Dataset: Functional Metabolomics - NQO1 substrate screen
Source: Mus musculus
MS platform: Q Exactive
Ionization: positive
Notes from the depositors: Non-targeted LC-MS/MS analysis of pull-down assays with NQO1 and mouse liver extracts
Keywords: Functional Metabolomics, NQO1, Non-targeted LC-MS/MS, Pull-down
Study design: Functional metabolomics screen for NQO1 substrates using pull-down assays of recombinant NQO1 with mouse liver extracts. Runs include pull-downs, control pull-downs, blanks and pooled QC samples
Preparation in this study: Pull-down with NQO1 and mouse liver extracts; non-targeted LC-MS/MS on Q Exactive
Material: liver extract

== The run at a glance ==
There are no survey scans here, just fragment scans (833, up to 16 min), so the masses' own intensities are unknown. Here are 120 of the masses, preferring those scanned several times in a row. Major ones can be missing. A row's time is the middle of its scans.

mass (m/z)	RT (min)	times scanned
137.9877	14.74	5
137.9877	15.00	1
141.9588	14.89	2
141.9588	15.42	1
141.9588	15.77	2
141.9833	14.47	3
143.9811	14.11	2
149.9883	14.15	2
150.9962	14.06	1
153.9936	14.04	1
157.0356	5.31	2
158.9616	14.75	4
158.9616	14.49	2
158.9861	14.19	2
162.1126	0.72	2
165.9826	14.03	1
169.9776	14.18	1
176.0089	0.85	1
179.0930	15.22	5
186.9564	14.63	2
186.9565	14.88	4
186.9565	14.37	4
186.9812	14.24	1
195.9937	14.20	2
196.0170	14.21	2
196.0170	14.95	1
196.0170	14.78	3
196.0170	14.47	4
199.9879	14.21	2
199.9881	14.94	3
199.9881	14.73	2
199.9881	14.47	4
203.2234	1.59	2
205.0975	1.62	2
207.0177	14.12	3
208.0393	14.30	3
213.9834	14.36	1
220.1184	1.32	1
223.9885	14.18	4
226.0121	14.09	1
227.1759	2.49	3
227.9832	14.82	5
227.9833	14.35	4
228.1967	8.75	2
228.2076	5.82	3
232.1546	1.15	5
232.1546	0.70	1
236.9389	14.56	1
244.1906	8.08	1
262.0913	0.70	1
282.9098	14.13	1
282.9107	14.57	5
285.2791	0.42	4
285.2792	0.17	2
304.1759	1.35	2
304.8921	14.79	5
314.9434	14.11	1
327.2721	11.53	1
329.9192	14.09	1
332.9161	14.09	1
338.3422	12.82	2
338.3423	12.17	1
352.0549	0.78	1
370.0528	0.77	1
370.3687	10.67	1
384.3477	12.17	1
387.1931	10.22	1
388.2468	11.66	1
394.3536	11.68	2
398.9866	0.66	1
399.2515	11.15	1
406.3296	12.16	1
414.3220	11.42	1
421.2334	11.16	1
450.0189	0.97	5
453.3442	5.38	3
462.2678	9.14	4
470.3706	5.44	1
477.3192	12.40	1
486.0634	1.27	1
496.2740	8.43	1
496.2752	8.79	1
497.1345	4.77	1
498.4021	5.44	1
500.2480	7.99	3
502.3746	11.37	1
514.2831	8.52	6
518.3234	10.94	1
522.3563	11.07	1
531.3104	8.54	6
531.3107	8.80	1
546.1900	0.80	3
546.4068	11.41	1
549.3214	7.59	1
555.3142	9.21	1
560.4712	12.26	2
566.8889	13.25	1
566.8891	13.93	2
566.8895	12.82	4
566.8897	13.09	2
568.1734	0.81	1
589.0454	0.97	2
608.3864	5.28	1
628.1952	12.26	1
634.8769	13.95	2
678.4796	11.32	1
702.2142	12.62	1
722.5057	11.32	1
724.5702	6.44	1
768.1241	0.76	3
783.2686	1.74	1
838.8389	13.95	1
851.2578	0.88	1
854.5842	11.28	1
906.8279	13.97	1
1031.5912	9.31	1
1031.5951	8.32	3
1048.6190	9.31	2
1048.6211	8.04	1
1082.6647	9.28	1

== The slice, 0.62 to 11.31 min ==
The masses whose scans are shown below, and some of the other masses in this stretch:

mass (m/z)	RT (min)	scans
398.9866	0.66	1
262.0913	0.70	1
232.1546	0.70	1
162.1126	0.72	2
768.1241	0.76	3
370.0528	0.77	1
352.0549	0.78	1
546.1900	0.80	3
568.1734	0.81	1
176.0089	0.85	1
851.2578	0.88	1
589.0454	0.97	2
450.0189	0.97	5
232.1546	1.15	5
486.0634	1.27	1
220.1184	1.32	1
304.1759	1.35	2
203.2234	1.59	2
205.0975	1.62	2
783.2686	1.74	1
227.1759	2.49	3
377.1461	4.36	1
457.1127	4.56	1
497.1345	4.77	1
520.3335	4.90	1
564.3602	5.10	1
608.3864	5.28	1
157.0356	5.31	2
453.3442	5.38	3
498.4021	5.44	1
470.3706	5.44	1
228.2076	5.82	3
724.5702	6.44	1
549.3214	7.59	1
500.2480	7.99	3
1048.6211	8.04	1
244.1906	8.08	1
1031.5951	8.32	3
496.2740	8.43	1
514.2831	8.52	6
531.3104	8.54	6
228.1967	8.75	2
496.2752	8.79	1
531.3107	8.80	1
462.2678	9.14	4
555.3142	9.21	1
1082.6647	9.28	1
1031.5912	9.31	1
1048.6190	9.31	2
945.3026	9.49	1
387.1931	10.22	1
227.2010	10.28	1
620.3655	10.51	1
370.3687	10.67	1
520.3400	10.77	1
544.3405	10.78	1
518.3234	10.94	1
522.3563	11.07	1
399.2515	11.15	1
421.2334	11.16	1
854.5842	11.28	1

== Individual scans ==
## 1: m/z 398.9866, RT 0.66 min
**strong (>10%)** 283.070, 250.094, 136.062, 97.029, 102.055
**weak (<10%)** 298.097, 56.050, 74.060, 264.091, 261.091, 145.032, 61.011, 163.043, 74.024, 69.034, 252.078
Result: No confident formula. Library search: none.

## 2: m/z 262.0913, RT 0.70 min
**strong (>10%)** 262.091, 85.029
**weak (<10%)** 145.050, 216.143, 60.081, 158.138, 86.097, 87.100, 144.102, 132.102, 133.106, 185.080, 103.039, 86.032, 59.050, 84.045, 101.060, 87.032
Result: [M+Na]+ of C8H18N2O4S; best candidate, uncertain: 4-(2-Hydroxyethyl)-1-piperazineethanesulfonic acid, O=S(=O)(O)CCN1CCN(CCO)CC1. The selected precursor is its M+1 isotope peak.

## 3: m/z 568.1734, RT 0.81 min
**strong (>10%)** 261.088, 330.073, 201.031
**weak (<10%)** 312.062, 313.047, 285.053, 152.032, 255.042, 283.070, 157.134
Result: Candidate ion formulas, none certain: C26H31N3NaO8S+, score 0.38. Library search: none.

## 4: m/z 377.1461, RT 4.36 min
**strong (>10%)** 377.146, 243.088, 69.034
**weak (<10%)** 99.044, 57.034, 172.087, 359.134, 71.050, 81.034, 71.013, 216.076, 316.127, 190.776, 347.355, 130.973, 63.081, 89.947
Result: Putatively Riboflavin (C17H20N4O6, [M+H]+): Cc1cc2nc3c(=O)[nH]c(=O)nc-3n(CC(O)C(O)C(O)CO)c2cc1C.
Annotated peaks: 377.146 = precursor; 359.134 = C17H19N4O5+ (H2O lost); 243.088 = C12H11N4O2+ (piece *n1c2nc(=O)[nH]c(=O)c-2nc2cc(C)c(C)cc21); 216.076 = C11H10N3O2+ (C6H11NO4 lost); 172.087 = C10H10N3+; 99.044 = C5H7O2+; 81.034 = C5H5O+; 71.050 = C4H7O+; 71.013 = C3H3O2+; 69.034 = C4H5O+; 57.034 = C3H5O+

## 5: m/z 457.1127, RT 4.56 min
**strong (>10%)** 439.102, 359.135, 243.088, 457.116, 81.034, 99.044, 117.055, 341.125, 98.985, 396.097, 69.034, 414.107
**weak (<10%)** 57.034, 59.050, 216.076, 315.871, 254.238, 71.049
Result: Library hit: flavin mononucleotide; C17H21N4O9P; [M+H]+; Cc1cc2nc3c(=O)[nH]c(=O)nc-3n(CC(O)C(O)C(O)COP(=O)(O)O)c2cc1C.
Annotated peaks: 457.116 = precursor; 439.102 = C17H20N4O8P+ (H2O lost); 414.107 = C16H21N3O8P+ (HNCO lost); 396.097 = C16H19N3O7P+ (CH3NO2 lost); 359.135 = C17H19N4O5+ (H3PO4 lost); 341.125 = C15H22N2O5P+ (C2N2O4 lost); 243.088 = C12H11N4O2+ (piece *n1c2nc(=O)[nH]c(=O)c-2nc2cc(C)c(C)cc21); 117.055 = C5H9O3+; 99.044 = C5H7O2+; 98.985 = H4O4P+; 81.034 = C5H5O+; 71.049 = C4H7O+; 69.034 = C4H5O+; 59.050 = C3H7O+; 57.034 = C3H5O+

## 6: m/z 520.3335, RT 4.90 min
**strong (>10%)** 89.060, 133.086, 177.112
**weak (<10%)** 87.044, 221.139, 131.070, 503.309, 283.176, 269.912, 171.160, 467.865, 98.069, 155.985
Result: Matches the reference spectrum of undecaethylene glycol. Formula C22H46O12, ion [M+NH4]+, structure C(COCCOCCOCCOCCOCCOCCOCCOCCOCCO)OCCO. No standard was run, so an isomer is possible. Compound class: Organooxygen compounds.
Annotated peaks: 221.139 = C10H21O5+ (piece *CCOCCOCCOCCOCCO); 177.112 = C8H17O4+ (piece *CCOCCOCCOCCO); 133.086 = C6H13O3+ (piece *CCOCCOCCO); 131.070 = C6H11O3+; 89.060 = C4H9O2+ (piece *CCOCCO); 87.044 = C4H7O2+

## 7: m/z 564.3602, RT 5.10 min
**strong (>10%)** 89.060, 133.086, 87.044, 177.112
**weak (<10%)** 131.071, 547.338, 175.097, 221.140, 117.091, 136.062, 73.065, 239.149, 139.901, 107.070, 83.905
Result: Level 2: dodecaethylene glycol | C24H50O13 | [M+NH4]+ | OCCOCCOCCOCCOCCOCCOCCOCCOCCOCCOCCOCCO.
Annotated peaks: 221.140 = C10H21O5+ (piece *CCOCCOCCOCCOCCO); 177.112 = C8H17O4+ (piece *CCOCCOCCOCCO); 175.097 = C8H15O4+; 133.086 = C6H13O3+ (piece *CCOCCOCCO); 131.071 = C6H11O3+; 117.091 = C6H13O2+; 89.060 = C4H9O2+ (piece *CCOCCO); 87.044 = C4H7O2+; 73.065 = C4H9O+

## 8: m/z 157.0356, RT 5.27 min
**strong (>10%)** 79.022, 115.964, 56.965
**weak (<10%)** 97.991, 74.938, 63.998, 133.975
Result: Composition C4H13O2S2+; not identified further.
Annotated peaks: 79.022 = C2H7OS+ (C2H6OS lost)

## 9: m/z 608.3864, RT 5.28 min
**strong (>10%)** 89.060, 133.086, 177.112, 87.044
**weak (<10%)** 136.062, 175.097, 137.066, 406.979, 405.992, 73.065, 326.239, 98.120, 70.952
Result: C26H54O14, seen as [M+NH4]+; assigned to HO-PEG13-OH, OCCOCCOCCOCCOCCOCCOCCOCCOCCOCCOCCOCCOCCO. Class: Organooxygen compounds.
Annotated peaks: 177.112 = C8H17O4+ (piece *CCOCCOCCOCCO); 133.086 = C6H13O3+ (piece *CCOCCOCCO); 89.060 = C4H9O2+ (piece *CCOCCO); 87.044 = C4H7O2+
Chance of each structure for C26H54O14 [M+NH4]+: 97% HO-PEG13-OH, OCCOCCOCCOCCOCCOCCOCCOCCOCCOCCOCCOCCOCCO; 3% something else

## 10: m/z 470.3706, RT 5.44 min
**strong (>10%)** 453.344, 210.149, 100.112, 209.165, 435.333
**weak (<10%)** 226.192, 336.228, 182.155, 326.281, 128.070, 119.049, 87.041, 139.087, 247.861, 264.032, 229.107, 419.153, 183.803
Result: [M+NH4]+ of C24H44N4O4; best candidate, uncertain: O=C1CCCCC(=O)NCCCCCCNC(=O)CCCCC(=O)NCCCCCCN1. Class: Lactams.
Annotated peaks: 453.344 = C24H45N4O4+ (NH3 lost); 435.333 = C24H43N4O3+ (H2O + NH3 lost); 326.281 = C18H36N3O2+ (C6H12N2O2 lost); 226.192 = C12H24N3O+; 210.149 = C12H20NO2+; 209.165 = C12H21N2O+; 182.155 = C11H20NO+; 100.112 = C6H14N+
Chance of each structure for C24H44N4O4 [M+NH4]+: 67% O=C1CCCCC(=O)NCCCCCCNC(=O)CCCCC(=O)NCCCCCCN1; 33% something else

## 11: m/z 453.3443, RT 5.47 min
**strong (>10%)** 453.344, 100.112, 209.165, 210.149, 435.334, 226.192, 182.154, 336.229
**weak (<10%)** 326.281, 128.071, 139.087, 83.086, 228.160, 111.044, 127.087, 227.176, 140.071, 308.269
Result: Appears at about the same time as scan 10, and the two masses fit one molecule, C24H44N4O4, as [M+NH4]+ there and [M+H]+ here. That would make the ion C24H45N4O4+.
Annotated peaks: 453.344 = precursor; 435.334 = C24H43N4O3+ (H2O lost); 336.229 = C18H30N3O3+ (C6H15NO lost); 326.281 = C18H36N3O2+ (C6H9NO2 lost); 308.269 = C18H34N3O+ (C6H11NO3 lost); 228.160 = C12H22NO3+; 227.176 = C12H23N2O2+; 226.192 = C12H24N3O+; 210.149 = C12H20NO2+; 209.165 = C12H21N2O+; 182.154 = C11H20NO+; 140.071 = C7H10NO2+; 139.087 = C7H11N2O+; 128.071 = C6H10NO2+; 127.087 = C6H11N2O+; 111.044 = C6H7O2+; 100.112 = C6H14N+; 83.086 = C6H11+

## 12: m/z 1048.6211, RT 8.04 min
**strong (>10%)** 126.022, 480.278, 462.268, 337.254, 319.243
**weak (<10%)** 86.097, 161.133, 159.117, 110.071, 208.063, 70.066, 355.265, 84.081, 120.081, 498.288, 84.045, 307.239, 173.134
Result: Composition C52H94N3O14S2+; not identified further. Another ion of the same compound would help confirm this.
Annotated peaks: 462.268 = C26H40NO4S+; 337.254 = C24H33O+; 319.243 = C24H31+; 307.239 = C18H31N2O2+; 161.133 = C12H17+; 159.117 = C12H15+; 126.022 = C2H8NO3S+; 120.081 = C8H10N+; 110.071 = C5H8N3+; 86.097 = C5H12N+; 84.081 = C5H10N+; 84.045 = C4H6NO+; 70.066 = C4H8N+

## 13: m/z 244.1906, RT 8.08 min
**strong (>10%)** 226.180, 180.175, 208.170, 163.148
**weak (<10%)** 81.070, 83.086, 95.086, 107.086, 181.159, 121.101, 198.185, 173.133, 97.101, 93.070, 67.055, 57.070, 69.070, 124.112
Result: Likely formula C13H25NO3 ([M+H]+, ion C13H26NO3+). Class: Fatty Acyls.
Annotated peaks: 226.180 = C13H24NO2+ (H2O lost); 208.170 = C13H22NO+ (2 H2O lost); 198.185 = C12H24NO+ (CH2O2 lost); 181.159 = C12H21O+ (CH5NO2 lost); 180.175 = C12H22N+ (CH2O2 + H2O lost); 163.148 = C12H19+; 121.101 = C9H13+; 107.086 = C8H11+; 95.086 = C7H11+ (C6H15NO3 lost); 83.086 = C6H11+ (C7H15NO3 lost); 81.070 = C6H9+ (C7H17NO3 lost)
Chance of each structure for C13H25NO3 [M+H]+: 21% 13-amino-13-oxotridecanoic acid, NC(=O)CCCCCCCCCCCC(=O)O (in silico); 79% something else

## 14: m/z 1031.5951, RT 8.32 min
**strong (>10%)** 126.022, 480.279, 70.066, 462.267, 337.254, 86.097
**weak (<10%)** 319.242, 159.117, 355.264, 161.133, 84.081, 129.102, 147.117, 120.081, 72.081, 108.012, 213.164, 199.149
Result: Composition C52H91N2O14S2+; not identified further. Class: Steroids and steroid derivatives.
Annotated peaks: 480.279 = C26H42NO5S+; 462.267 = C26H40NO4S+; 355.264 = C24H35O2+; 161.133 = C12H17+; 159.117 = C12H15+; 147.117 = C11H15+; 129.102 = C6H13N2O+; 126.022 = C2H8NO3S+; 86.097 = C5H12N+; 84.081 = C5H10N+; 70.066 = C4H8N+

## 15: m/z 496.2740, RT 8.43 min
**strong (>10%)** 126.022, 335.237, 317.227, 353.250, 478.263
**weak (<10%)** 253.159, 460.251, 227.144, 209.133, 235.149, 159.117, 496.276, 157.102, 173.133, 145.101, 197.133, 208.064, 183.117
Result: Composition C26H42NO6S+; not identified further. Class: Steroids and steroid derivatives.
Annotated peaks: 496.276 = precursor; 478.263 = C26H40NO5S+ (H2O lost); 460.251 = C26H38NO4S+ (2 H2O lost); 335.237 = C24H31O+; 317.227 = C24H29+; 253.159 = C18H21O+; 235.149 = C18H19+; 227.144 = C16H19O+; 209.133 = C16H17+; 208.064 = C7H14NO4S+; 197.133 = C15H17+; 183.117 = C14H15+; 173.133 = C13H17+; 159.117 = C12H15+; 157.102 = C12H13+; 145.101 = C11H13+; 126.022 = C2H8NO3S+

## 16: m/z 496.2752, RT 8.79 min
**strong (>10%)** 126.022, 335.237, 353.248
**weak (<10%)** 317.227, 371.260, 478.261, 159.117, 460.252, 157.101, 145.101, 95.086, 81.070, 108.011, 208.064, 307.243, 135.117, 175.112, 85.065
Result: Composition C26H42NO6S+; not identified further. Class: Steroids and steroid derivatives.
Annotated peaks: 460.252 = C26H38NO4S+ (2 H2O lost); 371.260 = C24H35O3+ (C2H7NO3S lost); 353.248 = C24H33O2+; 335.237 = C24H31O+; 317.227 = C24H29+; 159.117 = C12H15+; 157.101 = C12H13+; 126.022 = C2H8NO3S+

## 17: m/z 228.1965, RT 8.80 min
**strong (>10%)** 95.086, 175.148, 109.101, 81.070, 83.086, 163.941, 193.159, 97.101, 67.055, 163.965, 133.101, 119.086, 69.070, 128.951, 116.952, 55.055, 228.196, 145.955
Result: Composition C13H26NO2+; not identified further.
Annotated peaks: 228.196 = precursor; 193.159 = C13H21O+ (H2O + NH3 lost); 175.148 = C13H19+ (2 H2O + NH3 lost); 133.101 = C10H13+; 119.086 = C9H11+; 109.101 = C8H13+ (C5H13NO2 lost); 97.101 = C7H13+ (C6H13NO2 lost); 95.086 = C7H11+ (C6H15NO2 lost); 83.086 = C6H11+ (C7H15NO2 lost); 81.070 = C6H9+ (C7H17NO2 lost); 69.070 = C5H9+ (C8H17NO2 lost); 67.055 = C5H7+ (C8H19NO2 lost); 55.055 = C4H7+ (C9H19NO2 lost)

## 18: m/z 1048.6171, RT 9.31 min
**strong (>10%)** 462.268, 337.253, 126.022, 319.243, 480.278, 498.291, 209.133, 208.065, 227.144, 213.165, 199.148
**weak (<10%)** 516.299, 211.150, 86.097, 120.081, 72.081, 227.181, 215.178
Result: Composition C52H94N3O14S2+; not identified further. Another ion of the same compound would help confirm this.
Annotated peaks: 480.278 = C26H42NO5S+; 227.181 = C17H23+; 227.144 = C16H19O+; 213.165 = C16H21+; 209.133 = C16H17+; 208.065 = C7H14NO4S+; 199.148 = C15H19+; 126.022 = C2H8NO3S+; 120.081 = C8H10N+; 86.097 = C5H12N+; 72.081 = C4H10N+

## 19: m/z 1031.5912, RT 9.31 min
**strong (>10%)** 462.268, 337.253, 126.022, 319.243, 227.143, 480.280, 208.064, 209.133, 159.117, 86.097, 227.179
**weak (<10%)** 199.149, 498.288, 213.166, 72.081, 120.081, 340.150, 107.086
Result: Composition C52H91N2O14S2+; not identified further. Class: Steroids and steroid derivatives.
Annotated peaks: 462.268 = C26H40NO4S+; 319.243 = C24H31+; 227.179 = C17H23+; 227.143 = C16H19O+; 208.064 = C7H14NO4S+; 199.149 = C15H19+; 159.117 = C12H15+; 126.022 = C2H8NO3S+; 120.081 = C8H10N+; 107.086 = C8H11+; 86.097 = C5H12N+; 72.081 = C4H10N+

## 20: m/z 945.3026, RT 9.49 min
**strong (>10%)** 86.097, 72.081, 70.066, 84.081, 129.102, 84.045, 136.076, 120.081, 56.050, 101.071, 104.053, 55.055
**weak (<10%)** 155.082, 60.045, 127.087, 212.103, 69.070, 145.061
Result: No confident formula. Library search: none.

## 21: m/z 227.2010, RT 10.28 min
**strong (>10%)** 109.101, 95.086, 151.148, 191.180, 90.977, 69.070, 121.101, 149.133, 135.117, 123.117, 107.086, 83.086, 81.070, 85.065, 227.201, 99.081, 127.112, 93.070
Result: Likely formula C14H26O2 ([M+H]+, ion C14H27O2+).
Annotated peaks: 227.201 = precursor; 191.180 = C14H23+ (2 H2O lost); 151.148 = C11H19+ (C3H8O2 lost); 149.133 = C11H17+; 127.112 = C8H15O+ (C6H12O lost); 123.117 = C9H15+ (C5H12O2 lost); 121.101 = C9H13+; 109.101 = C8H13+ (C6H14O2 lost); 107.086 = C8H11+; 99.081 = C6H11O+ (C8H16O lost); 95.086 = C7H11+ (C7H16O2 lost); 93.070 = C7H9+; 85.065 = C5H9O+ (C9H18O lost); 83.086 = C6H11+ (C8H16O2 lost); 81.070 = C6H9+ (C8H18O2 lost); 69.070 = C5H9+ (C9H18O2 lost)

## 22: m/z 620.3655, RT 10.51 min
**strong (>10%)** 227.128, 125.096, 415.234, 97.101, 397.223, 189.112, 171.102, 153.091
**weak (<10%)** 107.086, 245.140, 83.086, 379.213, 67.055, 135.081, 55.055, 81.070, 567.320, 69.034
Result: Ion formula probably C30H54NO12+.
Annotated peaks: 415.234 = C21H35O8+; 397.223 = C21H33O7+; 245.140 = C12H21O5+; 227.128 = C12H19O4+; 189.112 = C9H17O4+; 171.102 = C9H15O3+; 153.091 = C9H13O2+; 125.096 = C8H13O+; 107.086 = C8H11+; 97.101 = C7H13+; 83.086 = C6H11+; 67.055 = C5H7+

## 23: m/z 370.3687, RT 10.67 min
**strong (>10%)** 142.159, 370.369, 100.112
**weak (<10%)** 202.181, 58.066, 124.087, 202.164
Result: Likely formula C23H47NO2 ([M+H]+, ion C23H48NO2+). Class: Fatty Acyls.
Annotated peaks: 370.369 = precursor; 202.181 = C11H24NO2+ (C12H24 lost); 142.159 = C9H20N+; 100.112 = C6H14N+
Chance of each structure for C23H47NO2 [M+H]+: 15% CCCCCCCCCCCCOC(=O)CCN(CCCC)CCCC (in silico); 85% something else

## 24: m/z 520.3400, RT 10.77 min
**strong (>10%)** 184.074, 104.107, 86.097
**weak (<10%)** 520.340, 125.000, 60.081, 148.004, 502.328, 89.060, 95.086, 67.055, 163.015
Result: Lipid: LPC 18:2 (C26H50NO7P, [M+H]+). Double-bond position and branching are not determined.
Annotated peaks: 520.340 = precursor; 184.074 = C5H15NO4P+; 125.000 = C2H6O4P+; 104.107 = C5H14NO+; 86.097 = C5H12N+; 60.081 = C3H10N+

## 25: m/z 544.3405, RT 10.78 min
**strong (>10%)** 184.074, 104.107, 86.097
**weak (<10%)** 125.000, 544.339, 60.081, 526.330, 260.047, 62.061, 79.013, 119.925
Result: Lipid: LPC 20:4 (C28H50NO7P, [M+H]+).
Annotated peaks: 544.339 = precursor; 184.074 = C5H15NO4P+; 125.000 = C2H6O4P+; 104.107 = C5H14NO+; 86.097 = C5H12N+; 60.081 = C3H10N+

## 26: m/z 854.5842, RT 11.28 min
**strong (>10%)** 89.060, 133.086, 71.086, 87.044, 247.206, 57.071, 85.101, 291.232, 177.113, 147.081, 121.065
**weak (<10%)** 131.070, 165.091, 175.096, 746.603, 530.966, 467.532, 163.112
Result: [M+NH4]+ of C43H80O15; a weak lead is CCCCCCCCCc1ccc(OCCOCCOCCOCCOCCOCCOCCOCCOCCOCCOCCOCCOCCOCCO)cc1 or something close to it.
Annotated peaks: 291.232 = C19H31O2+; 247.206 = C17H27O+; 177.113 = C8H17O4+; 175.096 = C8H15O4+; 165.091 = C10H13O2+; 147.081 = C10H11O+; 133.086 = C6H13O3+; 131.070 = C6H11O3+; 121.065 = C8H9O+; 89.060 = C4H9O2+; 87.044 = C4H7O2+; 85.101 = C6H13+; 71.086 = C5H11+; 57.071 = C4H9+
Chance of each structure for C43H80O15 [M+NH4]+: 33% CCCCCCCCCc1ccc(OCCOCCOCCOCCOCCOCCOCCOCCOCCOCCOCCOCCOCCOCCO)cc1; 6% CCC(C)CCC(CC)c1ccc(OCCOCCOCCOCCOCCOCCOCCOCCOCCOCCOCCOCCOCCOCCO)cc1; 4% CCCCCCC(C)(C)c1ccc(OCCOCCOCCOCCOCCOCCOCCOCCOCCOCCOCCOCCOCCOCCO)cc1; 57% something else

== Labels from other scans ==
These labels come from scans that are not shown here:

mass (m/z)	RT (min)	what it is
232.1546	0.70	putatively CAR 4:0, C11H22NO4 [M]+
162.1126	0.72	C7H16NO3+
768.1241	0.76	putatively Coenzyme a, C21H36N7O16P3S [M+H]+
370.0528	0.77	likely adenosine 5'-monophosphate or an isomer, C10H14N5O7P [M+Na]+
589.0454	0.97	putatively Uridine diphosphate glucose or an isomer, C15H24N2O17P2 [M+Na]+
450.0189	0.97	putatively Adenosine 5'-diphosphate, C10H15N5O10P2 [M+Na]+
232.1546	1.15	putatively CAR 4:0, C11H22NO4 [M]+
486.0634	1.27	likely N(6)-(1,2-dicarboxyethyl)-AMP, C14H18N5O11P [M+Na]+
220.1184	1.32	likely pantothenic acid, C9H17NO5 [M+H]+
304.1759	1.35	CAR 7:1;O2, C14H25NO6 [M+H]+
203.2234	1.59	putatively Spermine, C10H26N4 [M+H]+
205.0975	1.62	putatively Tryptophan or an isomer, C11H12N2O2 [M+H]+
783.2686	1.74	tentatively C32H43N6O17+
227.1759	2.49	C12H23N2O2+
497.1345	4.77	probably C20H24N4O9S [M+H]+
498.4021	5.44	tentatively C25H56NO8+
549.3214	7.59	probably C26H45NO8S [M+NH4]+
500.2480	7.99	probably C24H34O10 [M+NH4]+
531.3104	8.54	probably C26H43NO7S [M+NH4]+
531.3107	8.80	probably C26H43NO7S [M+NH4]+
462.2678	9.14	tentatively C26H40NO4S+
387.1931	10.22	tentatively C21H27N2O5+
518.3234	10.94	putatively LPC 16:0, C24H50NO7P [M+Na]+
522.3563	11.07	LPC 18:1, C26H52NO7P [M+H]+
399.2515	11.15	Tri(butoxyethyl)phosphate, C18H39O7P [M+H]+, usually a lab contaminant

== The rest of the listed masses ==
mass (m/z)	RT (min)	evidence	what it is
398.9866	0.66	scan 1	not assigned
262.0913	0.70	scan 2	perhaps an isotope peak of C8H18N2NaO4S+
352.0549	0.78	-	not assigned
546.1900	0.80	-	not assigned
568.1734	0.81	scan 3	not assigned
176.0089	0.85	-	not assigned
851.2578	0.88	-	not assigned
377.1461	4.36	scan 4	putatively Riboflavin, C17H20N4O6 [M+H]+
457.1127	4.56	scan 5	putatively flavin mononucleotide, C17H21N4O9P [M+H]+
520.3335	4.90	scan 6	putatively undecaethylene glycol, C22H46O12 [M+NH4]+, usually a lab contaminant
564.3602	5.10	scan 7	putatively dodecaethylene glycol, C24H50O13 [M+NH4]+, usually a lab contaminant
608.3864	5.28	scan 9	HO-PEG13-OH, C26H54O14 [M+NH4]+, usually a lab contaminant
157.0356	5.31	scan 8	C4H13O2S2+
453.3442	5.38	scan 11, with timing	probably [M+H]+ of the molecule that gives 470.3706 (tentatively O=C1CCCCC(=O)NCCCCCCNC(=O)CCCCC(=O)NCCCCCCN1), usually a lab contaminant
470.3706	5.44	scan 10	tentatively O=C1CCCCC(=O)NCCCCCCNC(=O)CCCCC(=O)NCCCCCCN1, C24H44N4O4 [M+NH4]+, usually a lab contaminant
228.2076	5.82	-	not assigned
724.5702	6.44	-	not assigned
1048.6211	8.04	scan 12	probably C52H94N3O14S2+
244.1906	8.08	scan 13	probably C13H25NO3 [M+H]+
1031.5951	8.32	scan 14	C52H91N2O14S2+
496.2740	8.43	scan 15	C26H42NO6S+
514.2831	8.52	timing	probably [M+H]+ of the molecule that gives 531.3104 (C26H43NO7S)
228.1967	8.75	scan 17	C13H26NO2+
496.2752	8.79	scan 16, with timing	probably [M+H-H2O]+ of the molecule that gives 531.3107 (C26H43NO7S)
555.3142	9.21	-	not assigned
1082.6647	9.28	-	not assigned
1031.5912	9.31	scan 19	C52H91N2O14S2+
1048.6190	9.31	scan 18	probably C52H94N3O14S2+
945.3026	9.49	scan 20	not assigned
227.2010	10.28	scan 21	probably C14H26O2 [M+H]+
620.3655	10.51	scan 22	tentatively C30H54NO12+
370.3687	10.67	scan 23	probably C23H47NO2 [M+H]+
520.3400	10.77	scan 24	LPC 18:2, C26H50NO7P [M+H]+
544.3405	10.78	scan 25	LPC 20:4, C28H50NO7P [M+H]+
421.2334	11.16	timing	probably [M+Na]+ of the molecule that gives 399.2515 (Tri(butoxyethyl)phosphate), usually a lab contaminant
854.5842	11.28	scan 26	tentatively CCCCCCCCCc1ccc(OCCOCCOCCOCCOCCOCCOCCOCCOCCOCCOCCOCCOCCOCCO)cc1 or an isomer, C43H80O15 [M+NH4]+, usually a lab contaminant

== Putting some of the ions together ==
- At 5.44 min, 2 masses probably come from one molecule, tentatively O=C1CCCCC(=O)NCCCCCCNC(=O)CCCCC(=O)NCCCCCCN1 (C24H44N4O4), usually a lab contaminant: 470.3706 [M+NH4]+ and 453.3442 [M+H]+.
- At 8.54 min, 2 masses probably come from one molecule, C26H43NO7S: 531.3104 [M+NH4]+ and 514.2831 [M+H]+.
- At 8.80 min, 2 masses probably come from one molecule, C26H43NO7S: 531.3107 [M+NH4]+ and 496.2752 [M+H-H2O]+.
- At 11.15 min, 2 masses probably come from one molecule, Tri(butoxyethyl)phosphate (C18H39O7P), usually a lab contaminant: 399.2515 [M+H]+ and 421.2334 [M+Na]+.